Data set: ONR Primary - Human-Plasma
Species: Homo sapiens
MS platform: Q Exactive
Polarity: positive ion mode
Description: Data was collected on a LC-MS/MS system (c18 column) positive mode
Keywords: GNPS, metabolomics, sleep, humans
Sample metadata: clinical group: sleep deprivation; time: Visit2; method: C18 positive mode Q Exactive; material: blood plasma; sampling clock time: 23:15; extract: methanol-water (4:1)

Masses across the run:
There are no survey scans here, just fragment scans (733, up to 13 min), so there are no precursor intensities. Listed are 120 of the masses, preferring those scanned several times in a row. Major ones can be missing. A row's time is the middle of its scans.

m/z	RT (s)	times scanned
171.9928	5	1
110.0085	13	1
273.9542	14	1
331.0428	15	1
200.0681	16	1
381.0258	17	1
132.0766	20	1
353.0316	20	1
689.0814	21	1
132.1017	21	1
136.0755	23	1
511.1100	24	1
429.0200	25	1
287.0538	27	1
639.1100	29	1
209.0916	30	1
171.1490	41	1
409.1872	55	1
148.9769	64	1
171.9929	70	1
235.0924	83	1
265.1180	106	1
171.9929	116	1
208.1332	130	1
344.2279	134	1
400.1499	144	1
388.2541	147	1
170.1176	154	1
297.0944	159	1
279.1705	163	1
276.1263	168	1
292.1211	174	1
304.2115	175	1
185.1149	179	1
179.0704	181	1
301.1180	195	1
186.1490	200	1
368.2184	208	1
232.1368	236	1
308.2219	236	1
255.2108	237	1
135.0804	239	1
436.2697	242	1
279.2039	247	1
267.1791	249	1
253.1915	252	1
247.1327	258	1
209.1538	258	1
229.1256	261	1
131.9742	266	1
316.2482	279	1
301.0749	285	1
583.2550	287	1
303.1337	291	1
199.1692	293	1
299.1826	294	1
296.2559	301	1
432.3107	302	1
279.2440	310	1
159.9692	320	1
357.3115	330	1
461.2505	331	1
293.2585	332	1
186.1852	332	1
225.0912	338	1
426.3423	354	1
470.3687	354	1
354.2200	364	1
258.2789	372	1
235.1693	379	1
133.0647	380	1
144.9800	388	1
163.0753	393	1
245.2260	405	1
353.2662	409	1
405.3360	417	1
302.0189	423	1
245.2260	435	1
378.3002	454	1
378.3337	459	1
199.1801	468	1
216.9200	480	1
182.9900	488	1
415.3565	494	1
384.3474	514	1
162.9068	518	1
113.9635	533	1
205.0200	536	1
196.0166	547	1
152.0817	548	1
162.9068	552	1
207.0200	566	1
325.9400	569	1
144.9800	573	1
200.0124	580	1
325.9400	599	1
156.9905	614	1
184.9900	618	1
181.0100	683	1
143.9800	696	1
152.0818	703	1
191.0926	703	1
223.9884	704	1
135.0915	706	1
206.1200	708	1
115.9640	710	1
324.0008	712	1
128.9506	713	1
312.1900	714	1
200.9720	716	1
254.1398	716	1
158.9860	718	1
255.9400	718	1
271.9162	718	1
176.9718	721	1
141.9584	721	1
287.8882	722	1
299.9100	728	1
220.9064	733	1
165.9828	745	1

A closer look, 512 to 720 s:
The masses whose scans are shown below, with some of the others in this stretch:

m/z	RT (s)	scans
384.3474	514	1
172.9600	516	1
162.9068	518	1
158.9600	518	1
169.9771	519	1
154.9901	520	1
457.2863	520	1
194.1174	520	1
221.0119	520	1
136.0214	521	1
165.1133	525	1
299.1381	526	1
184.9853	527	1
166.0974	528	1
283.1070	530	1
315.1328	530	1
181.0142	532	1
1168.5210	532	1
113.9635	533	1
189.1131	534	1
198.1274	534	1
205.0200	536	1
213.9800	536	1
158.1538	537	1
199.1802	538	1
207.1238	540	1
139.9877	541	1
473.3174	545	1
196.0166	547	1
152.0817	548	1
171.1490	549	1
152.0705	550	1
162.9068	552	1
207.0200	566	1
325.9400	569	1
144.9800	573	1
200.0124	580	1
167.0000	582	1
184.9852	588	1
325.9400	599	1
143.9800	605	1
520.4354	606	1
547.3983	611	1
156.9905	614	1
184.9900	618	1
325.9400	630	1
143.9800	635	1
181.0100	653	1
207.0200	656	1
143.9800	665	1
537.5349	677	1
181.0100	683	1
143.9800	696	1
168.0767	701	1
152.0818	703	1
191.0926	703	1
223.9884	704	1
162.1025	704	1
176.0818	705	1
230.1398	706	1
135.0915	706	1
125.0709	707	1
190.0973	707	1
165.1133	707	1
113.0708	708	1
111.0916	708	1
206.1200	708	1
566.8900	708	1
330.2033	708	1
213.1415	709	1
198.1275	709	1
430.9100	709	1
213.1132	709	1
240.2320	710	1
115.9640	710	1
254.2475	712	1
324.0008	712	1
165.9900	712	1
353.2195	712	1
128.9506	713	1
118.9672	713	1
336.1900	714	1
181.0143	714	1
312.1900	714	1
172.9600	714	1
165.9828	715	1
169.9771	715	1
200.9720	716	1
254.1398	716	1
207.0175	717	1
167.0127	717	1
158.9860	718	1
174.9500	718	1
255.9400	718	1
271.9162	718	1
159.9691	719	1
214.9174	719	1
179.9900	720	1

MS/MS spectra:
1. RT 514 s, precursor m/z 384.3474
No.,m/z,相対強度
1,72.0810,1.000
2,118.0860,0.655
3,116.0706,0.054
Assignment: [M+H]+ of C23H45NO3; a weak lead is 2-(octadecanoylamino)pentanoic acid, CCCCCCCCCCCCCCCCCC(=O)NC(CCC)C(=O)O or something close to it. Likely class: Carboxylic acids and derivatives.
Peak assignments:
  m/z 72.0810 C4H10N+
  m/z 116.0706 C5H10NO2+
  m/z 118.0860 C5H12NO2+

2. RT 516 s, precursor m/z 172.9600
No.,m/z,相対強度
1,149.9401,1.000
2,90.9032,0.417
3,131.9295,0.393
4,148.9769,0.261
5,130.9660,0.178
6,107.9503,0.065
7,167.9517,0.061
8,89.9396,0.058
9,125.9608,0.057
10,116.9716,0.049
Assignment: Reads as inorganic or metal-containing ion.

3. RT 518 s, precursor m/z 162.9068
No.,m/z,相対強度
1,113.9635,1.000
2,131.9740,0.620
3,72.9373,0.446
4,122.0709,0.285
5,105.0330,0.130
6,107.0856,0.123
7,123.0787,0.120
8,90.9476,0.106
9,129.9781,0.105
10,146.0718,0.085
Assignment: Reads as inorganic or metal-containing ion.

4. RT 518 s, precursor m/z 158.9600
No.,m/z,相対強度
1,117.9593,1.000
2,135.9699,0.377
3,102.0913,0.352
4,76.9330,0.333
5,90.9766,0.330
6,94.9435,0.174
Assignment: Reads as inorganic or metal-containing ion.

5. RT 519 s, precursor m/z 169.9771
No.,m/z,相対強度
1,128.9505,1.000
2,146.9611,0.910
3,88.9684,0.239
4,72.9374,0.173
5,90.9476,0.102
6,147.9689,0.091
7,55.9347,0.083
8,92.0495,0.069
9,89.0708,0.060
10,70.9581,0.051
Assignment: Reads as inorganic or metal-containing ion.

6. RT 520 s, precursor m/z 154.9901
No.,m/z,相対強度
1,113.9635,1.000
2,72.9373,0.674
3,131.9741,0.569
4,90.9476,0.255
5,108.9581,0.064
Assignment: Reads as inorganic or metal-containing ion.

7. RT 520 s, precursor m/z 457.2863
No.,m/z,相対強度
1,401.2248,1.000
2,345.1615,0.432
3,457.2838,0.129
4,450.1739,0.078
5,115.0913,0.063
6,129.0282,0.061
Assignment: Ion formula probably C28H42O3P+. A better scan would help confirm this.
Candidates for C28H41O3P [M+H]+, with the chance of each:
  CC(C)(C)c1cc(C(C)(C)C)c2op(O)oc3c(C(C)(C)C)cc(C(C)(C)C)cc3c2c1 (17%)
  something else (83%)
Peak assignments:
  m/z 345.1615 C20H26O3P+
  m/z 401.2248 C24H34O3P+ loss of C4H8
  m/z 457.2838 C28H42O3P+ precursor

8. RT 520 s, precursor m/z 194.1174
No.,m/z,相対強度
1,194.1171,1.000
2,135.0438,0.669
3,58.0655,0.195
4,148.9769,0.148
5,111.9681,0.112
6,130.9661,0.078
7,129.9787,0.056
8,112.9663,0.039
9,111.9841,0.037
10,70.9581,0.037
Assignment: Tentatively (4-carboxyphenyl)methyl-trimethylazanium, C[N+](C)(C)Cc1ccc(C(=O)O)cc1 (C11H16NO2, [M]+).
Candidates for C11H16NO2 [M]+, with the chance of each:
  (4-carboxyphenyl)methyl-trimethylazanium, C[N+](C)(C)Cc1ccc(C(=O)O)cc1 (53%)
  something else (47%)
Peak assignments:
  m/z 58.0655 C3H8N+
  m/z 135.0438 C8H7O2+ loss of C3H9N
  m/z 194.1171 C11H16NO2+ precursor

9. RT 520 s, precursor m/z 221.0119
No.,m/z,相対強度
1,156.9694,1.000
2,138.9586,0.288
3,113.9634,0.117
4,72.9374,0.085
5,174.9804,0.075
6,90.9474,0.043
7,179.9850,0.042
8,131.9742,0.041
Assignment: Reads as inorganic or metal-containing ion.

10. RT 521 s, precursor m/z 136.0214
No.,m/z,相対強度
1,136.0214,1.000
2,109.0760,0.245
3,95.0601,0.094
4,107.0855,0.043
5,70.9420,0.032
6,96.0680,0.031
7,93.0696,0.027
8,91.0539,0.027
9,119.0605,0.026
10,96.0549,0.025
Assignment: No annotation.

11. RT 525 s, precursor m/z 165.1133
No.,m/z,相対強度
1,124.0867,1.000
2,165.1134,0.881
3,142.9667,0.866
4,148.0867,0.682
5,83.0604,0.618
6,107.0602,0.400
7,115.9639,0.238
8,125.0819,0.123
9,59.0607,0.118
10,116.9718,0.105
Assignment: Ion formula probably C8H13N4+.
Peak assignments:
  m/z 59.0607 C2H7N2+
  m/z 83.0604 C4H7N2+ loss of C4H6N2
  m/z 107.0602 C6H7N2+ loss of C2H6N2
  m/z 124.0867 C6H10N3+ loss of C2H3N
  m/z 125.0819 C5H9N4+ loss of C3H4
  m/z 148.0867 C8H10N3+ loss of NH3
  m/z 165.1134 C8H13N4+ precursor

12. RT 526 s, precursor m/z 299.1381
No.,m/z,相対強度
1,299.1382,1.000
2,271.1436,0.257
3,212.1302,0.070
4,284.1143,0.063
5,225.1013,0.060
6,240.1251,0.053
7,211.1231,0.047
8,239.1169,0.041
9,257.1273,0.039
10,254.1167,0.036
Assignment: Ion formula probably C17H19N2O3+. A better scan would help confirm this.
Peak assignments:
  m/z 211.1231 C14H15N2+ loss of C3H4O3
  m/z 212.1302 C14H16N2+•
  m/z 225.1013 C14H13N2O+ loss of C3H6O2
  m/z 239.1169 C15H15N2O+ loss of C2H4O2
  m/z 240.1251 C15H16N2O+•
  m/z 254.1167 C16H16NO2+ loss of CH3NO
  m/z 257.1273 C15H17N2O2+ loss of C2H2O
  m/z 271.1436 C16H19N2O2+ loss of CO
  m/z 284.1143 C16H16N2O3+•
  m/z 299.1382 C17H19N2O3+ precursor

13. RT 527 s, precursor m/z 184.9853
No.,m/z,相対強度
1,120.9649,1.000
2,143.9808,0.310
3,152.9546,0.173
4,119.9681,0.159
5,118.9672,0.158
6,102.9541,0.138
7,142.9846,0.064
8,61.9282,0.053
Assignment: Reads as inorganic or metal-containing ion.

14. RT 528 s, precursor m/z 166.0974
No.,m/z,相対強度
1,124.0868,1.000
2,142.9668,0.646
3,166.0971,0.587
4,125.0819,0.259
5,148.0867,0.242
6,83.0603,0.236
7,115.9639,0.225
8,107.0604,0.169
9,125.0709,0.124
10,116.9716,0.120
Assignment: C8H12N3O+; most likely C8H11N3O as [M+H]+. No structure assigned.
Peak assignments:
  m/z 83.0603 C4H7N2+ loss of C4H5NO
  m/z 107.0604 C6H7N2+ loss of C2H5NO
  m/z 124.0868 C6H10N3+ loss of C2H2O
  m/z 125.0709 C6H9N2O+ loss of C2H3N
  m/z 148.0867 C8H10N3+ loss of H2O
  m/z 166.0971 C8H12N3O+ precursor

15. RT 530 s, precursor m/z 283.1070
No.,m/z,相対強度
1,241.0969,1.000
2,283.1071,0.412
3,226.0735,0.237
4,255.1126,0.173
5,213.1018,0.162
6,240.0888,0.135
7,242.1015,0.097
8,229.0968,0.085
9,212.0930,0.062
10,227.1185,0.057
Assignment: C16H15N2O3+; most likely C16H14N2O3 as [M+H]+. No structure assigned. A better scan would help confirm this.
Peak assignments:
  m/z 213.1018 C13H13N2O+ loss of C3H2O2
  m/z 226.0735 C13H10N2O2+•
  m/z 227.1185 C14H15N2O+ loss of C2O2
  m/z 229.0968 C13H13N2O2+ loss of C3H2O
  m/z 240.0888 C14H12N2O2+•
  m/z 241.0969 C14H13N2O2+ loss of C2H2O
  m/z 255.1126 C15H15N2O2+ loss of CO
  m/z 283.1071 C16H15N2O3+ precursor

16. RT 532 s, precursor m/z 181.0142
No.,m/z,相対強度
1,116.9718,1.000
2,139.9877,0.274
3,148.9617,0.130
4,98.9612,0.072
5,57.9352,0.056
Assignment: Reads as inorganic or metal-containing ion.

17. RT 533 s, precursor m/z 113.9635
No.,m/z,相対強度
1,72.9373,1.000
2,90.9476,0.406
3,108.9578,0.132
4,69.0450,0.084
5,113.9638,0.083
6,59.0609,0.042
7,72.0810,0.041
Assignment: Likely iron adduct ion: FeC2H4NO+.

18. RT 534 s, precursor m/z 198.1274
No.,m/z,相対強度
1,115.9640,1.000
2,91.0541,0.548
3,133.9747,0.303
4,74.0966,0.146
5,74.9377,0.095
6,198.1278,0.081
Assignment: The ion is C14H16N+. Some main peaks are unassigned, so the spectrum may be mixed.

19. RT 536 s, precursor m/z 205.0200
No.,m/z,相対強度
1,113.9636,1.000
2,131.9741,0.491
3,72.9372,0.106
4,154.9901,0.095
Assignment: Reads as inorganic or metal-containing ion.

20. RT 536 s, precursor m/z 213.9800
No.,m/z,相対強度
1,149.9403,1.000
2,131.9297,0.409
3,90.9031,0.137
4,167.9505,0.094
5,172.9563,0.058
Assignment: Reads as inorganic or metal-containing ion.

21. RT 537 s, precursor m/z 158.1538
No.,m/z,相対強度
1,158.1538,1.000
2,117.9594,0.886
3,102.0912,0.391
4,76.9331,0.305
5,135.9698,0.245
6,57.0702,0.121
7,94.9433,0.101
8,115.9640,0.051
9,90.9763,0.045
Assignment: C9H20NO+; most likely C9H19NO as [M+H]+. No structure assigned.

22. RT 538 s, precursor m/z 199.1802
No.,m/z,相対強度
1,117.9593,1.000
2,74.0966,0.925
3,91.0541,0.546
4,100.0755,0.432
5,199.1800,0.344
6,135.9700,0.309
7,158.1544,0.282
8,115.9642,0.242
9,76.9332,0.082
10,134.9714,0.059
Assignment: C11H23N2O+; most likely C11H22N2O as [M+H]+. No structure assigned.
Candidates for C11H22N2O [M+H]+, with the chance of each:
  3-cyclohexyl-1,1-diethylurea, CCN(CC)C(=O)NC1CCCCC1 (38%)
  something else (62%)
Peak assignments:
  m/z 74.0966 C4H12N+
  m/z 91.0541 C7H7+
  m/z 100.0755 C5H10NO+ loss of C6H13N
  m/z 158.1544 C9H20NO+ loss of C2H3N
  m/z 199.1800 C11H23N2O+ precursor

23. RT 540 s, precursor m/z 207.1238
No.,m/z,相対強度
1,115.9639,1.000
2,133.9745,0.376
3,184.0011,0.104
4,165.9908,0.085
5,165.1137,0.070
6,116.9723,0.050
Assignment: The ion is C10H15N4O+. Another ion of the same compound would help confirm this. Some main peaks are unassigned, so the spectrum may be mixed.

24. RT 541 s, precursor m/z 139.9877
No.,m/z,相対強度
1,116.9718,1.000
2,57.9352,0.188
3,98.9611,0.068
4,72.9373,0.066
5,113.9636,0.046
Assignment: Likely nickel adduct ion: NiC4H6N2+.

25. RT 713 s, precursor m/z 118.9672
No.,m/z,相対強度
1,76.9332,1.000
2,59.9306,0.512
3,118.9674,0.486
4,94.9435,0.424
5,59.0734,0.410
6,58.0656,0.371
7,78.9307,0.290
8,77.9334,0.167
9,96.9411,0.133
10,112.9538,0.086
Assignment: Reads as inorganic or metal-containing ion.

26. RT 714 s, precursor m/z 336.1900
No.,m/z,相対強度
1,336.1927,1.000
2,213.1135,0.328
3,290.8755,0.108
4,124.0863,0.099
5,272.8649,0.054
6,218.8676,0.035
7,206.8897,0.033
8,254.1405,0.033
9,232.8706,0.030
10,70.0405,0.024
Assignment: Ion formula probably C18H22N7+.
Peak assignments:
  m/z 124.0863 C6H10N3+
  m/z 213.1135 C12H13N4+
  m/z 254.1405 C14H16N5+ loss of C4H6N2
  m/z 336.1927 C18H22N7+ precursor

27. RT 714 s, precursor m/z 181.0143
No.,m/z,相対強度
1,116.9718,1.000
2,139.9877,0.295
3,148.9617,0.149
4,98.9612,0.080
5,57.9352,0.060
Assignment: Reads as inorganic or metal-containing ion.

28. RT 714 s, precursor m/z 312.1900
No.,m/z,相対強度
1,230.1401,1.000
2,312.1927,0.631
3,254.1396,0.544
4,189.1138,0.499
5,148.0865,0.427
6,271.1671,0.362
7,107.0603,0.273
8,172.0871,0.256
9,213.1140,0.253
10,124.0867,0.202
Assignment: Small ions: 148.0865 C8H10N3+, 124.0867 C6H10N3+, 107.0603 C6H7N2+.

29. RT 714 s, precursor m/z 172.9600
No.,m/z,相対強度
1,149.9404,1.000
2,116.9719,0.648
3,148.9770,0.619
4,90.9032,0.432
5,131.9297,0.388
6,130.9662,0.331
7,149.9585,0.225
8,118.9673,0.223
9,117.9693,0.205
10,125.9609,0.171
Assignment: Reads as inorganic or metal-containing ion.

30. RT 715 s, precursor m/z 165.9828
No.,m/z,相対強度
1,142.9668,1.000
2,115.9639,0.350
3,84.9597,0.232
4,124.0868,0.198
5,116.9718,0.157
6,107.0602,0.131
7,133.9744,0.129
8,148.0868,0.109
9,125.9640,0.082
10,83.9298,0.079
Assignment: Reads as inorganic or metal-containing ion.

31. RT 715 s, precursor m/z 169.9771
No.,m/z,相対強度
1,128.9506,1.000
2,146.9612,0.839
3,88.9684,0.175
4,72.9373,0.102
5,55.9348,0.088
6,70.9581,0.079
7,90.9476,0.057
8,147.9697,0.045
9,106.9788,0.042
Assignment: Reads as inorganic or metal-containing ion.

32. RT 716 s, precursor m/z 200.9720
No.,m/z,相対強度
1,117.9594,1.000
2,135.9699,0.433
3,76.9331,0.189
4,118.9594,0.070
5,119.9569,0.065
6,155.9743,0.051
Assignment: Reads as inorganic or metal-containing ion.

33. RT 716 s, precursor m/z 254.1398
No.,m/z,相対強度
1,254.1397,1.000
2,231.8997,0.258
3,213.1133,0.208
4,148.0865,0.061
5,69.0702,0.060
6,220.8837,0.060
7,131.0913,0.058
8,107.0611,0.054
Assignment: Ion formula probably C14H16N5+. A better scan would help confirm this.
Peak assignments:
  m/z 69.0702 C5H9+
  m/z 107.0611 C6H7N2+
  m/z 148.0865 C8H10N3+
  m/z 213.1133 C12H13N4+ loss of C2H3N
  m/z 254.1397 C14H16N5+ precursor

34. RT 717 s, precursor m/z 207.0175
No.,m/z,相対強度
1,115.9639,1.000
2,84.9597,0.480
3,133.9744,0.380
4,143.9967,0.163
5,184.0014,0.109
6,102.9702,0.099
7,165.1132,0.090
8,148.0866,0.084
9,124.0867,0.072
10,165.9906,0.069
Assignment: Reads as inorganic or metal-containing ion.

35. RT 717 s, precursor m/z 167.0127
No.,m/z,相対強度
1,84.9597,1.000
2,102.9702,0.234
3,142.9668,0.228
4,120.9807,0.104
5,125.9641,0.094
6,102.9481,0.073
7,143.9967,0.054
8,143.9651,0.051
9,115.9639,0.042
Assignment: Reads as inorganic or metal-containing ion.

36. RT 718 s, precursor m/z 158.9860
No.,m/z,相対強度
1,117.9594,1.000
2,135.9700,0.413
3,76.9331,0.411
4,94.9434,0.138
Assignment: Reads as inorganic or metal-containing ion.

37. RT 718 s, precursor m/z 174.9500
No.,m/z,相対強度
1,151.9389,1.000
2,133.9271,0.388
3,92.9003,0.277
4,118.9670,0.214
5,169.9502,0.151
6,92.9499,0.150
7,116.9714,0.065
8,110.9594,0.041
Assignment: Reads as inorganic or metal-containing ion.

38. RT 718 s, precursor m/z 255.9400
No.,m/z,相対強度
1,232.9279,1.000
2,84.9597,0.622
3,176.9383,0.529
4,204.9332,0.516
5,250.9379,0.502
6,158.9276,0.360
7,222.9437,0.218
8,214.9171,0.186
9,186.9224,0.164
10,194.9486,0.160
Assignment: Reads as inorganic or metal-containing ion.

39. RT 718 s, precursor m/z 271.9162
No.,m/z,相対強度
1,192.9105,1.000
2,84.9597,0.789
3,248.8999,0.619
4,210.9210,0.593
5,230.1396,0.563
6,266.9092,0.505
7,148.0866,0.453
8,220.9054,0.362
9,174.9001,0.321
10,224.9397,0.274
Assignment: Reads as inorganic or metal-containing ion.

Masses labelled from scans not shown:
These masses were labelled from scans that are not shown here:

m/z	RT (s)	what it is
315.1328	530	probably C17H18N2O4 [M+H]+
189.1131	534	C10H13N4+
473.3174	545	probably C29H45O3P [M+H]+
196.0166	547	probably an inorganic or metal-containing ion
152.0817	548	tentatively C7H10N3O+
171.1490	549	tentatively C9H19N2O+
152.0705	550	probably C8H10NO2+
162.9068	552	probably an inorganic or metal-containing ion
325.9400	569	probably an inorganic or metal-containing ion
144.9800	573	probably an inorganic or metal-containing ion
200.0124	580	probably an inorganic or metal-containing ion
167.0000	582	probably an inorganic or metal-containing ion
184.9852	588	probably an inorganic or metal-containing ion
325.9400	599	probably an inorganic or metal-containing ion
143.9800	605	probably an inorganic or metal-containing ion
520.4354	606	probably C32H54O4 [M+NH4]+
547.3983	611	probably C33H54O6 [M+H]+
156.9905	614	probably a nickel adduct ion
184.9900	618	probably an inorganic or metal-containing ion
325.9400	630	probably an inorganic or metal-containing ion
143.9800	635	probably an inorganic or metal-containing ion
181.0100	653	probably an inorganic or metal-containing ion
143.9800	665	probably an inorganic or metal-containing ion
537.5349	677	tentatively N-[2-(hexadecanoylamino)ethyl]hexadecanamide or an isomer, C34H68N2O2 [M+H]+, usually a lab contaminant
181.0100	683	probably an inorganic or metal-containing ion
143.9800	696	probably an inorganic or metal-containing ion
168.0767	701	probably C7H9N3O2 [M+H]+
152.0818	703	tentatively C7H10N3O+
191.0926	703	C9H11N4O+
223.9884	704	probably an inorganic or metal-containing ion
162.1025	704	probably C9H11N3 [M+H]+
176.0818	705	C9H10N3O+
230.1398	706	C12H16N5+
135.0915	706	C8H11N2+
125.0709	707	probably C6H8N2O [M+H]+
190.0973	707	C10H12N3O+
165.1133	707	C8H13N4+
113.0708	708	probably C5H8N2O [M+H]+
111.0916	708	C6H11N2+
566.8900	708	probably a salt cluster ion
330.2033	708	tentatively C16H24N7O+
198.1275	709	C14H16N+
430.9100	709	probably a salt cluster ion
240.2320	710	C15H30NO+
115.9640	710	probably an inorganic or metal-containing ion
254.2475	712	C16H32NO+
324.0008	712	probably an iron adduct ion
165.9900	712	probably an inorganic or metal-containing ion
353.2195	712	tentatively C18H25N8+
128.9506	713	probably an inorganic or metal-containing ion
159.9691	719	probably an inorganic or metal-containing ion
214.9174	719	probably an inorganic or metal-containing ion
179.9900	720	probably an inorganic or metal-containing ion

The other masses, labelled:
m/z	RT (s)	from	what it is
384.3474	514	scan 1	tentatively 2-(octadecanoylamino)pentanoic acid or an isomer, C23H45NO3 [M+H]+
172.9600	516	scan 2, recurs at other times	probably an inorganic or metal-containing ion (perhaps background, or a peak's tail)
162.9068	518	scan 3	probably an inorganic or metal-containing ion
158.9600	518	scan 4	probably an inorganic or metal-containing ion
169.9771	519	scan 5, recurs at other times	probably an inorganic or metal-containing ion (perhaps background, or a peak's tail)
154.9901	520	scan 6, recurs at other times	probably an inorganic or metal-containing ion (perhaps background, or a peak's tail)
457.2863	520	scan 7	tentatively C28H42O3P+
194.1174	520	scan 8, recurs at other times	tentatively (4-carboxyphenyl)methyl-trimethylazanium, C11H16NO2 [M]+, usually a lab contaminant (perhaps background, or a peak's tail)
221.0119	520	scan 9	probably an inorganic or metal-containing ion
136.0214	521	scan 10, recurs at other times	not assigned (perhaps background, or a peak's tail)
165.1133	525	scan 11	tentatively C8H13N4+
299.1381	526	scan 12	tentatively C17H19N2O3+
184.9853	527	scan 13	probably an inorganic or metal-containing ion
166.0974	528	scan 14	probably C8H11N3O [M+H]+
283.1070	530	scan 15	probably C16H14N2O3 [M+H]+
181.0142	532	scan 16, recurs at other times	probably an inorganic or metal-containing ion (perhaps background, or a peak's tail)
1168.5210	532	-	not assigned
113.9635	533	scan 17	probably an iron adduct ion
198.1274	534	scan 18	probably C14H16N+ (the spectrum may be mixed)
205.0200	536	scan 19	probably an inorganic or metal-containing ion
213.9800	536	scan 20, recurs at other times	probably an inorganic or metal-containing ion (perhaps background, or a peak's tail)
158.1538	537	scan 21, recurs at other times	probably C9H19NO [M+H]+ (perhaps background, or a peak's tail)
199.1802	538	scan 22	probably C11H22N2O [M+H]+
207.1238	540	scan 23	probably C10H15N4O+ (the spectrum may be mixed)
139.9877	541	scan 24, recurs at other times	probably a nickel adduct ion (perhaps background, or a peak's tail)
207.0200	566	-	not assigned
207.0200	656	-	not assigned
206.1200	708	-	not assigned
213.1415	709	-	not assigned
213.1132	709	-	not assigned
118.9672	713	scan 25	probably an inorganic or metal-containing ion
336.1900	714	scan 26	tentatively C18H22N7+
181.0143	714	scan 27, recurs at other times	probably an inorganic or metal-containing ion (perhaps background, or a peak's tail)
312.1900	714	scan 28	not assigned
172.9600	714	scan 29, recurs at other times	probably an inorganic or metal-containing ion (perhaps background, or a peak's tail)
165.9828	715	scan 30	probably an inorganic or metal-containing ion
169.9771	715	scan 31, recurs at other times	probably an inorganic or metal-containing ion (perhaps background, or a peak's tail)
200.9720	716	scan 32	probably an inorganic or metal-containing ion
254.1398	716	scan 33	tentatively C14H16N5+
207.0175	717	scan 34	probably an inorganic or metal-containing ion
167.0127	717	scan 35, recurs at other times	probably an inorganic or metal-containing ion (perhaps background, or a peak's tail)
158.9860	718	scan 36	probably an inorganic or metal-containing ion
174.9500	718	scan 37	probably an inorganic or metal-containing ion
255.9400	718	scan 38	probably an inorganic or metal-containing ion
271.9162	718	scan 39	probably an inorganic or metal-containing ion